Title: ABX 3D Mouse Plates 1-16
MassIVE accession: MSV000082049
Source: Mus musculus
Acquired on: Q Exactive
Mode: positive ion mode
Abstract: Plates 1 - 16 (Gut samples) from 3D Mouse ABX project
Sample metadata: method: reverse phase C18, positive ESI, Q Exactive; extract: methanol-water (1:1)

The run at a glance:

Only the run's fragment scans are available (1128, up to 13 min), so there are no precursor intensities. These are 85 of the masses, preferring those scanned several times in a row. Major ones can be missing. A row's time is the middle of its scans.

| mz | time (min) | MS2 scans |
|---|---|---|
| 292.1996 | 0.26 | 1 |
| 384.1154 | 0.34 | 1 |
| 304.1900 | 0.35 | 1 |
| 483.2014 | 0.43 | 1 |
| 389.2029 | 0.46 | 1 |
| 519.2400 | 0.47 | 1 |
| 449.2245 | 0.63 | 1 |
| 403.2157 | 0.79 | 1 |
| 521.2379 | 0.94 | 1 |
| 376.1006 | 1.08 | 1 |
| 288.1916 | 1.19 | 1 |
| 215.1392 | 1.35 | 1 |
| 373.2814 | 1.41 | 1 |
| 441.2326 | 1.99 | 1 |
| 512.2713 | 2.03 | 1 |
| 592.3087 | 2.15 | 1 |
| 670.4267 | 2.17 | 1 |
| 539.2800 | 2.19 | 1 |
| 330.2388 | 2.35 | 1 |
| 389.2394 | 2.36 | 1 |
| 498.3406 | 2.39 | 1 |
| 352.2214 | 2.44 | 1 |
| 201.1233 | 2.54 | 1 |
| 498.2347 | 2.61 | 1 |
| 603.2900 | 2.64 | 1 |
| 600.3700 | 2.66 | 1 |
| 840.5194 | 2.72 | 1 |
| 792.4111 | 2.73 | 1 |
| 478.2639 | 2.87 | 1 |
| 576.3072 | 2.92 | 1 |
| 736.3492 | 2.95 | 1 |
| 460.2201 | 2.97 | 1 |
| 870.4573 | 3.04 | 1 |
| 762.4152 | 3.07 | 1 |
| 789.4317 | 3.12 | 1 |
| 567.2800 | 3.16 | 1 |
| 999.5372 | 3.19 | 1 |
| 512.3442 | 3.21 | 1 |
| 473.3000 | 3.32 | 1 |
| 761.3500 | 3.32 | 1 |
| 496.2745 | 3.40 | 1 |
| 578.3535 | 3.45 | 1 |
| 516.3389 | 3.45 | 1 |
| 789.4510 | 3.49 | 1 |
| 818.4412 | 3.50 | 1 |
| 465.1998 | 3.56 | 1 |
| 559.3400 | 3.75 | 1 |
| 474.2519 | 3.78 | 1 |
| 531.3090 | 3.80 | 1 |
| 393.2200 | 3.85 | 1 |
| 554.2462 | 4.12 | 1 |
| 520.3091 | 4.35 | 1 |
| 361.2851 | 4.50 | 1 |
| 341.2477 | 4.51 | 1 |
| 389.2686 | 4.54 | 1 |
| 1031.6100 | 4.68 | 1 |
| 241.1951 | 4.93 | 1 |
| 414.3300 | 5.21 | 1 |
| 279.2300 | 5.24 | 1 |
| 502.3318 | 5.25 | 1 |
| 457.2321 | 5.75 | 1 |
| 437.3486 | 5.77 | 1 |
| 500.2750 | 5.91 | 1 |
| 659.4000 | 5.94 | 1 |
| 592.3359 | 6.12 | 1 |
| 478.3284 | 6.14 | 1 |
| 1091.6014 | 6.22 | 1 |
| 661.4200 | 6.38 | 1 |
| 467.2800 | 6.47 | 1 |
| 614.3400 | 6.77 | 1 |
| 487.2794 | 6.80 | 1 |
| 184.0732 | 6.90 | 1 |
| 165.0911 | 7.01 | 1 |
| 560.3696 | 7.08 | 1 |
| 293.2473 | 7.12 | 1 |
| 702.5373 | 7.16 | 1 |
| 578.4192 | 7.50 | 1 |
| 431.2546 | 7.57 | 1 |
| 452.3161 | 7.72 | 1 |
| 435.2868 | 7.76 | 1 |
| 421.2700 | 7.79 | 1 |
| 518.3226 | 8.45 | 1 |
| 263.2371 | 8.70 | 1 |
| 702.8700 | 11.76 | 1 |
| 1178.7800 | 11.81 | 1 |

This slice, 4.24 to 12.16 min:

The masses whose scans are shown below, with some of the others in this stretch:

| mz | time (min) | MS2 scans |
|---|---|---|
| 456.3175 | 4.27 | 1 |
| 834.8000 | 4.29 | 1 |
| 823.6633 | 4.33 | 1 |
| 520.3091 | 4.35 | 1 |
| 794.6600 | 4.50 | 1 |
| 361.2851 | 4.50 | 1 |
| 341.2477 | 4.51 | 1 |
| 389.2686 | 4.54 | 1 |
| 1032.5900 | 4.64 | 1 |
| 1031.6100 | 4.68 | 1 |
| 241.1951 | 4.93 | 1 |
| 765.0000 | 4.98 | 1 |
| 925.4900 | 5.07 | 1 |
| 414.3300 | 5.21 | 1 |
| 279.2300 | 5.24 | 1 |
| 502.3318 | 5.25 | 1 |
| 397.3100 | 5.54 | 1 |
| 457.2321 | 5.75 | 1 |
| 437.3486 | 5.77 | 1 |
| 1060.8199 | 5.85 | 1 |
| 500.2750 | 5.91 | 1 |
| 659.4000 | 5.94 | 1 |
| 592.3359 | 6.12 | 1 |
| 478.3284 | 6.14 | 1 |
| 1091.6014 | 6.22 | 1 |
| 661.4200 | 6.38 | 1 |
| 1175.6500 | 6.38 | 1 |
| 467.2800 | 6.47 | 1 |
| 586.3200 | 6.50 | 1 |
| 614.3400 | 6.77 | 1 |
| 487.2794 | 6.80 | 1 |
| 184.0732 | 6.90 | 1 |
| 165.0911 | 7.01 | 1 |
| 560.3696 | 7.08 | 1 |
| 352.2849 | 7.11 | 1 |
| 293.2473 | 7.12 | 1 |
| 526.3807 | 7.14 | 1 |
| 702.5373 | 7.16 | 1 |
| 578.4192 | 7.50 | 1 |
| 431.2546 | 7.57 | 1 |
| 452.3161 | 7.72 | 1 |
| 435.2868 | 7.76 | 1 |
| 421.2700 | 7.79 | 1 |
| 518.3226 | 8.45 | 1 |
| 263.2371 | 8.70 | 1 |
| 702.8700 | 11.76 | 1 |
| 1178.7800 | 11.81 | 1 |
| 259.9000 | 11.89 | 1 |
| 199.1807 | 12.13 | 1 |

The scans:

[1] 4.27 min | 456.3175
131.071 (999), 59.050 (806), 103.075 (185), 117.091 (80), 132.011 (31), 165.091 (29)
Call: Ion C21H46NO9+, likely [M+NH4]+ of C21H42O9; structure open. This scan alone may not settle the call.
Ranked candidates for C21H42O9 [M+NH4]+: CC(O)COC(C)COC(C)COC(C)COC(C)COC(C)COC(C)C(=O)O (in silico), p=13%; CC(O)COC(C)COC(C)COC(C)COC(C)COC(C)COCCC(=O)O, p=4%; none of these, p=83%
Peaks: 131.071 C6H11O3+; 117.091 C6H13O2+; 103.075 C5H11O2+; 59.050 C3H7O+

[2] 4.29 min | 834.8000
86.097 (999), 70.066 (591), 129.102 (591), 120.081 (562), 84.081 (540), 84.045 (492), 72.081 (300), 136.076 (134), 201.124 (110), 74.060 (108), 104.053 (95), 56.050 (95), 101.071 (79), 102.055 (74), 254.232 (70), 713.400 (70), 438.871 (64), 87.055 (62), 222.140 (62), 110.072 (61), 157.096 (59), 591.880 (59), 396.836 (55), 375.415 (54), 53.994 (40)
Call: Small ions: 136.076 C8H10NO+, 120.081 C8H10N+, 110.072 C5H8N3+, 102.055 C4H8NO2+, 101.071 C4H9N2O+, 87.055 C3H7N2O+, 86.097 C5H12N+, 84.081 C5H10N+, 84.045 C4H6NO+, 74.060 C3H8NO+, 72.081 C4H10N+, 70.066 C4H8N+, 56.050 C3H6N+.

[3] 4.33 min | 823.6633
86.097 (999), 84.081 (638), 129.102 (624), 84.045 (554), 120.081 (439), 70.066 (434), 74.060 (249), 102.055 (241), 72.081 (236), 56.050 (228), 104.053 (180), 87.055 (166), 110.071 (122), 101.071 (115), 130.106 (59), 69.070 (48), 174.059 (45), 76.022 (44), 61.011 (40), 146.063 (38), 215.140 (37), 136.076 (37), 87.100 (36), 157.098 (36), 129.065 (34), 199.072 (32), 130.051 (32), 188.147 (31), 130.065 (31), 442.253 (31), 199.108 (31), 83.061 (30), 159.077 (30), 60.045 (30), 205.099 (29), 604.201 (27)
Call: Small ions: 120.081 C8H10N+, 110.071 C5H8N3+, 102.055 C4H8NO2+, 101.071 C4H9N2O+, 87.055 C3H7N2O+, 86.097 C5H12N+, 84.081 C5H10N+, 84.045 C4H6NO+, 74.060 C3H8NO+, 72.081 C4H10N+, 70.066 C4H8N+, 56.050 C3H6N+.

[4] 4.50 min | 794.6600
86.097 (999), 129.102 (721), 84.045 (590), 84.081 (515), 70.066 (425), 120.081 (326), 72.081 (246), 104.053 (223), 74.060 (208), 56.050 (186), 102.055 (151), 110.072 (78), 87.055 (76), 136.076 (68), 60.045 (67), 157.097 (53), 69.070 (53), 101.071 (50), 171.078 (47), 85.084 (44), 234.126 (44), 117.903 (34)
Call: Small ions: 157.097 C7H13N2O2+, 136.076 C8H10NO+, 120.081 C8H10N+, 110.072 C5H8N3+, 102.055 C4H8NO2+, 87.055 C3H7N2O+, 86.097 C5H12N+, 84.081 C5H10N+, 84.045 C4H6NO+, 74.060 C3H8NO+, 72.081 C4H10N+, 70.066 C4H8N+, 69.070 C5H9+, 60.045 C2H6NO+, 56.050 C3H6N+.

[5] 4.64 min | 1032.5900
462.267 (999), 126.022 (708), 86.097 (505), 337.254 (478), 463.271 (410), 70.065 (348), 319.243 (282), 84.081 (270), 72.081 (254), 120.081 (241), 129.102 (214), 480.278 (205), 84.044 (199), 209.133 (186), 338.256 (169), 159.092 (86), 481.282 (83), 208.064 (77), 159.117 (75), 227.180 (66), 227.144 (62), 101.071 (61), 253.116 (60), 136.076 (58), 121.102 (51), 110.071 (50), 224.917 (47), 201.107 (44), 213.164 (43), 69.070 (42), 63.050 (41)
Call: Composition C52H91N2O14S2+; not identified further. What was isolated is the M+1 isotope of that ion.

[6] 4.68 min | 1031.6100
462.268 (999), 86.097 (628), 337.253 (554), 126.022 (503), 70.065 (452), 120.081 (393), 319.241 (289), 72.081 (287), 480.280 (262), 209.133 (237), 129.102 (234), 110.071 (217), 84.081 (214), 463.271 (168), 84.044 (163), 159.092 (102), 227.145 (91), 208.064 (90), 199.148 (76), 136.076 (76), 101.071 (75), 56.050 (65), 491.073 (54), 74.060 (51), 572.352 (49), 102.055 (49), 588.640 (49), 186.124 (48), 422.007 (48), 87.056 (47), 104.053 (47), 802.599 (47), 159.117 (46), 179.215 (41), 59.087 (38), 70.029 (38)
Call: Small ions: 159.092 C10H11N2+, 136.076 C8H10NO+, 120.081 C8H10N+, 110.071 C5H8N3+, 101.071 C4H9N2O+, 86.097 C5H12N+, 84.081 C5H10N+, 84.044 C4H6NO+, 74.060 C3H8NO+, 72.081 C4H10N+, 70.065 C4H8N+, 56.050 C3H6N+.

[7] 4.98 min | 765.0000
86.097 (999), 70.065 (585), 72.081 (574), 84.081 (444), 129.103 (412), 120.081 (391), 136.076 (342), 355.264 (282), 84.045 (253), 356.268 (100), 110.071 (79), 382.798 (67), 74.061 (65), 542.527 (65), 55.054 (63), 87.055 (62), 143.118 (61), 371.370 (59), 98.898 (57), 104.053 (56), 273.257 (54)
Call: Small ions: 143.118 C7H15N2O+, 136.076 C8H10NO+, 120.081 C8H10N+, 110.071 C5H8N3+, 87.055 C3H7N2O+, 86.097 C5H12N+, 84.081 C5H10N+, 84.045 C4H6NO+, 74.061 C3H8NO+, 72.081 C4H10N+, 70.065 C4H8N+, 55.054 C4H7+.

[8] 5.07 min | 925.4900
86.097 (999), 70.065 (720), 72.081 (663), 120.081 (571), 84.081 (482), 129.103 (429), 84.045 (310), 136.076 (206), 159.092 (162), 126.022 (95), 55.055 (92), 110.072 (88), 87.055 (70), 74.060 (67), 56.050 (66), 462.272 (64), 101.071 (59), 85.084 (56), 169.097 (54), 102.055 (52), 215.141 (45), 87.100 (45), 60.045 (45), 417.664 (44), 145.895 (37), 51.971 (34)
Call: Small ions: 159.092 C10H11N2+, 136.076 C8H10NO+, 120.081 C8H10N+, 110.072 C5H8N3+, 102.055 C4H8NO2+, 101.071 C4H9N2O+, 87.055 C3H7N2O+, 86.097 C5H12N+, 84.081 C5H10N+, 84.045 C4H6NO+, 74.060 C3H8NO+, 72.081 C4H10N+, 70.065 C4H8N+, 56.050 C3H6N+, 55.055 C4H7+.

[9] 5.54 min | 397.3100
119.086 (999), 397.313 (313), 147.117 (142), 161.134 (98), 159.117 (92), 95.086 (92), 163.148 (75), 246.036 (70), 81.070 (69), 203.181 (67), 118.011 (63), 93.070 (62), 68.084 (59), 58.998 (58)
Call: Composition C27H41O2+; not identified further.
Ranked candidates: Calcitetrol, C=C1C(=CC=C2CCCC3(C)C2CCC3C(C)CCC(O)C(C)(C)O)CC(O)CC1O as [M+H-2H2O]+, p=22%; CCCCOC=CC1=CC2=CCC3C(CCC4(C)C(C(C)=O)CCC34)C2(C)CC1 as [M+H]+, p=4%; CC=CC1=CCC2(C)C(CCC3(C)C4CCC5(C(=O)O)CCCC5C4CCC23)C1 as [M+H]+, p=3%; none of these, p=71%
Peaks: 397.313 C27H41O2+ (precursor); 163.148 C12H19+; 161.134 C12H17+; 159.117 C12H15+; 147.117 C11H15+; 119.086 C9H11+; 95.086 C7H11+; 93.070 C7H9+; 81.070 C6H9+

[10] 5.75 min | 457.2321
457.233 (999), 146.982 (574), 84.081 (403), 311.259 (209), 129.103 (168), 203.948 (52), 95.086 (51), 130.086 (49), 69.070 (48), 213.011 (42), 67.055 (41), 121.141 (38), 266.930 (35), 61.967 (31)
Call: Small ions: 130.086 C6H12NO2+, 95.086 C7H11+, 84.081 C5H10N+, 69.070 C5H9+, 67.055 C5H7+.

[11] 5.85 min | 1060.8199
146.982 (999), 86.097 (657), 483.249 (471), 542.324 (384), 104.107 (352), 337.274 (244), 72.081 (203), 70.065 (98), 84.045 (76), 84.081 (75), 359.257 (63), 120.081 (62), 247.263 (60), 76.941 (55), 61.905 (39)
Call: Small ions: 120.081 C8H10N+, 104.107 C5H14NO+, 86.097 C5H12N+, 84.081 C5H10N+, 84.045 C4H6NO+, 72.081 C4H10N+, 70.065 C4H8N+.

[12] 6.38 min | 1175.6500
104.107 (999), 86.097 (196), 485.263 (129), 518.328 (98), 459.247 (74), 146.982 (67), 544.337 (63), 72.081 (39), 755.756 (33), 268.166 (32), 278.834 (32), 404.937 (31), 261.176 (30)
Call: Small ions: 104.107 C5H14NO+, 86.097 C5H12N+.

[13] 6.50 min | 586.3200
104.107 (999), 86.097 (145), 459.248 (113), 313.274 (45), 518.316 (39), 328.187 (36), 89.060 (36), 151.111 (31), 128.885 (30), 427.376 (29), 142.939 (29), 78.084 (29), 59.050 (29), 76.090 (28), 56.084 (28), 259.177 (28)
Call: Small ions: 104.107 C5H14NO+, 86.097 C5H12N+.

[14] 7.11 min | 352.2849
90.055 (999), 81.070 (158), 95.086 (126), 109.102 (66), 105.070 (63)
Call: Likely the lipid FA 18:2 amide of alanine (C21H37NO3, [M+H]+).
Peaks: 109.102 C8H13+; 105.070 C8H9+; 95.086 C7H11+; 90.055 C3H8NO2+; 81.070 C6H9+

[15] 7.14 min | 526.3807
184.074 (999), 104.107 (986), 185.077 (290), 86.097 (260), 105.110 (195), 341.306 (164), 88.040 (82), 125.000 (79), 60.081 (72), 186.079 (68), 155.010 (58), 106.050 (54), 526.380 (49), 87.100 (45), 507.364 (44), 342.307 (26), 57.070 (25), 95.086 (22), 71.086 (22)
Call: Small ions: 106.050 C3H8NO3+, 104.107 C5H14NO+, 88.040 C3H6NO2+, 86.097 C5H12N+, 60.081 C3H10N+.

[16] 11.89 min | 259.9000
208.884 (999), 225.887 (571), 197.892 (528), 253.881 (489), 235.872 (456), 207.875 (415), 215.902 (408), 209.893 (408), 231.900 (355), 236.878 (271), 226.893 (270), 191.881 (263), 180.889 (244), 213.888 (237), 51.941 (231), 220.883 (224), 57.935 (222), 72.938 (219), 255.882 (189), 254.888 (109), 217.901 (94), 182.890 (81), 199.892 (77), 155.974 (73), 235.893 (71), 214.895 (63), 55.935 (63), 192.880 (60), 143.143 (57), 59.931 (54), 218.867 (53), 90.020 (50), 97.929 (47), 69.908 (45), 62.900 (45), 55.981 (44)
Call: Reads as inorganic or metal-containing ion.

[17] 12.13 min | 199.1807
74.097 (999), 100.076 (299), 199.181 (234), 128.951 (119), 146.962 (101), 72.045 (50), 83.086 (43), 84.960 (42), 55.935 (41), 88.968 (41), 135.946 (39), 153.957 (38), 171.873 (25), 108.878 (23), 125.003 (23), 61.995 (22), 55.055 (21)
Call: Ion C11H23N2O+, likely [M+H]+ of C11H22N2O; structure open. Likely class: Organic carbonic acids and derivatives. This scan alone may not settle the call.
Ranked candidates for C11H22N2O [M+H]+: 3-cyclohexyl-1,1-diethylurea, CCN(CC)C(=O)NC1CCCCC1, p=41%; none of these, p=59%
Peaks: 199.181 C11H23N2O+ (precursor); 100.076 C5H10NO+ (loss of C6H13N); 83.086 C6H11+; 74.097 C4H12N+; 72.045 C3H6NO+

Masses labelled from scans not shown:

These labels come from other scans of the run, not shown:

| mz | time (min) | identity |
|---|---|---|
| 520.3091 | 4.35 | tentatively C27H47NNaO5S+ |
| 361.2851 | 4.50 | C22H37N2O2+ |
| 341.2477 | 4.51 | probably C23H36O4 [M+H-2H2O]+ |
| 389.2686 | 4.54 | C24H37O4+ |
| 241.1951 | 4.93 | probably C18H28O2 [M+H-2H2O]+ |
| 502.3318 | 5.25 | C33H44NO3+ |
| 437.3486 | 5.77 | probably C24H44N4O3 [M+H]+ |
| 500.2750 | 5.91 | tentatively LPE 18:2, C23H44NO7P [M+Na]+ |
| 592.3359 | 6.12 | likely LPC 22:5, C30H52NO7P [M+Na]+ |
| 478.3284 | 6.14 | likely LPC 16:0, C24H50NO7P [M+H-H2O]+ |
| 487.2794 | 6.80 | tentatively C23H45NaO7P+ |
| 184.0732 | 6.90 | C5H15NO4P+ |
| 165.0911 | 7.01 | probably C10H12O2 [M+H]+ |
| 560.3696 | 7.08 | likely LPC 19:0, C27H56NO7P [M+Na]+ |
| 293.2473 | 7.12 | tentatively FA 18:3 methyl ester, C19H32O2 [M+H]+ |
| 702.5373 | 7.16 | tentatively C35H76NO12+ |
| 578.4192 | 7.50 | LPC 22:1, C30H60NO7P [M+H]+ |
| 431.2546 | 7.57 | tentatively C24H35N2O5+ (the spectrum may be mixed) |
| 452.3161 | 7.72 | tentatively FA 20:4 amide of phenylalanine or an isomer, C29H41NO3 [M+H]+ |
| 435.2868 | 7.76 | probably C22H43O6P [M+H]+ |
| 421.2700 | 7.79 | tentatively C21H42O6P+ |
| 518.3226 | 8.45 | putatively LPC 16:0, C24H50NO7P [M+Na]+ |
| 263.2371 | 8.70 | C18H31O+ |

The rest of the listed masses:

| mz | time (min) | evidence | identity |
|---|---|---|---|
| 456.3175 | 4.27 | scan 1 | probably C21H42O9 [M+NH4]+ |
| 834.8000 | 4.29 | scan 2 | no label |
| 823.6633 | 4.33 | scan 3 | no label |
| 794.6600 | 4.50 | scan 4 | no label |
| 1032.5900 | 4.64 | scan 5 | perhaps an isotope peak of C52H91N2O14S2+ |
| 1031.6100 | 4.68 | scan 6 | no label |
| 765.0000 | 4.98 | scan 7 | no label |
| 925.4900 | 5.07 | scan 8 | no label |
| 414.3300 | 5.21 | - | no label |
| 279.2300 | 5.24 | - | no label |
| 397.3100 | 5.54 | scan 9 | C27H41O2+ |
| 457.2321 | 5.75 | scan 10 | no label |
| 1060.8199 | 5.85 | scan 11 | no label |
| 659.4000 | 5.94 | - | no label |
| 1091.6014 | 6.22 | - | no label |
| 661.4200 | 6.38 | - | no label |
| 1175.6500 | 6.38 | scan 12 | no label |
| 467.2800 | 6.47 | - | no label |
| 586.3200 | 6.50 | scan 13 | no label |
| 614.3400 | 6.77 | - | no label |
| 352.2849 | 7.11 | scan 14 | likely FA 18:2 amide of alanine, C21H37NO3 [M+H]+ |
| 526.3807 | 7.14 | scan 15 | no label |
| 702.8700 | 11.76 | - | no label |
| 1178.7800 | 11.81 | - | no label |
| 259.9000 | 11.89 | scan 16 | probably an inorganic or metal-containing ion |
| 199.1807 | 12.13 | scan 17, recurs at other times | probably C11H22N2O [M+H]+ (perhaps background, or a peak's tail) |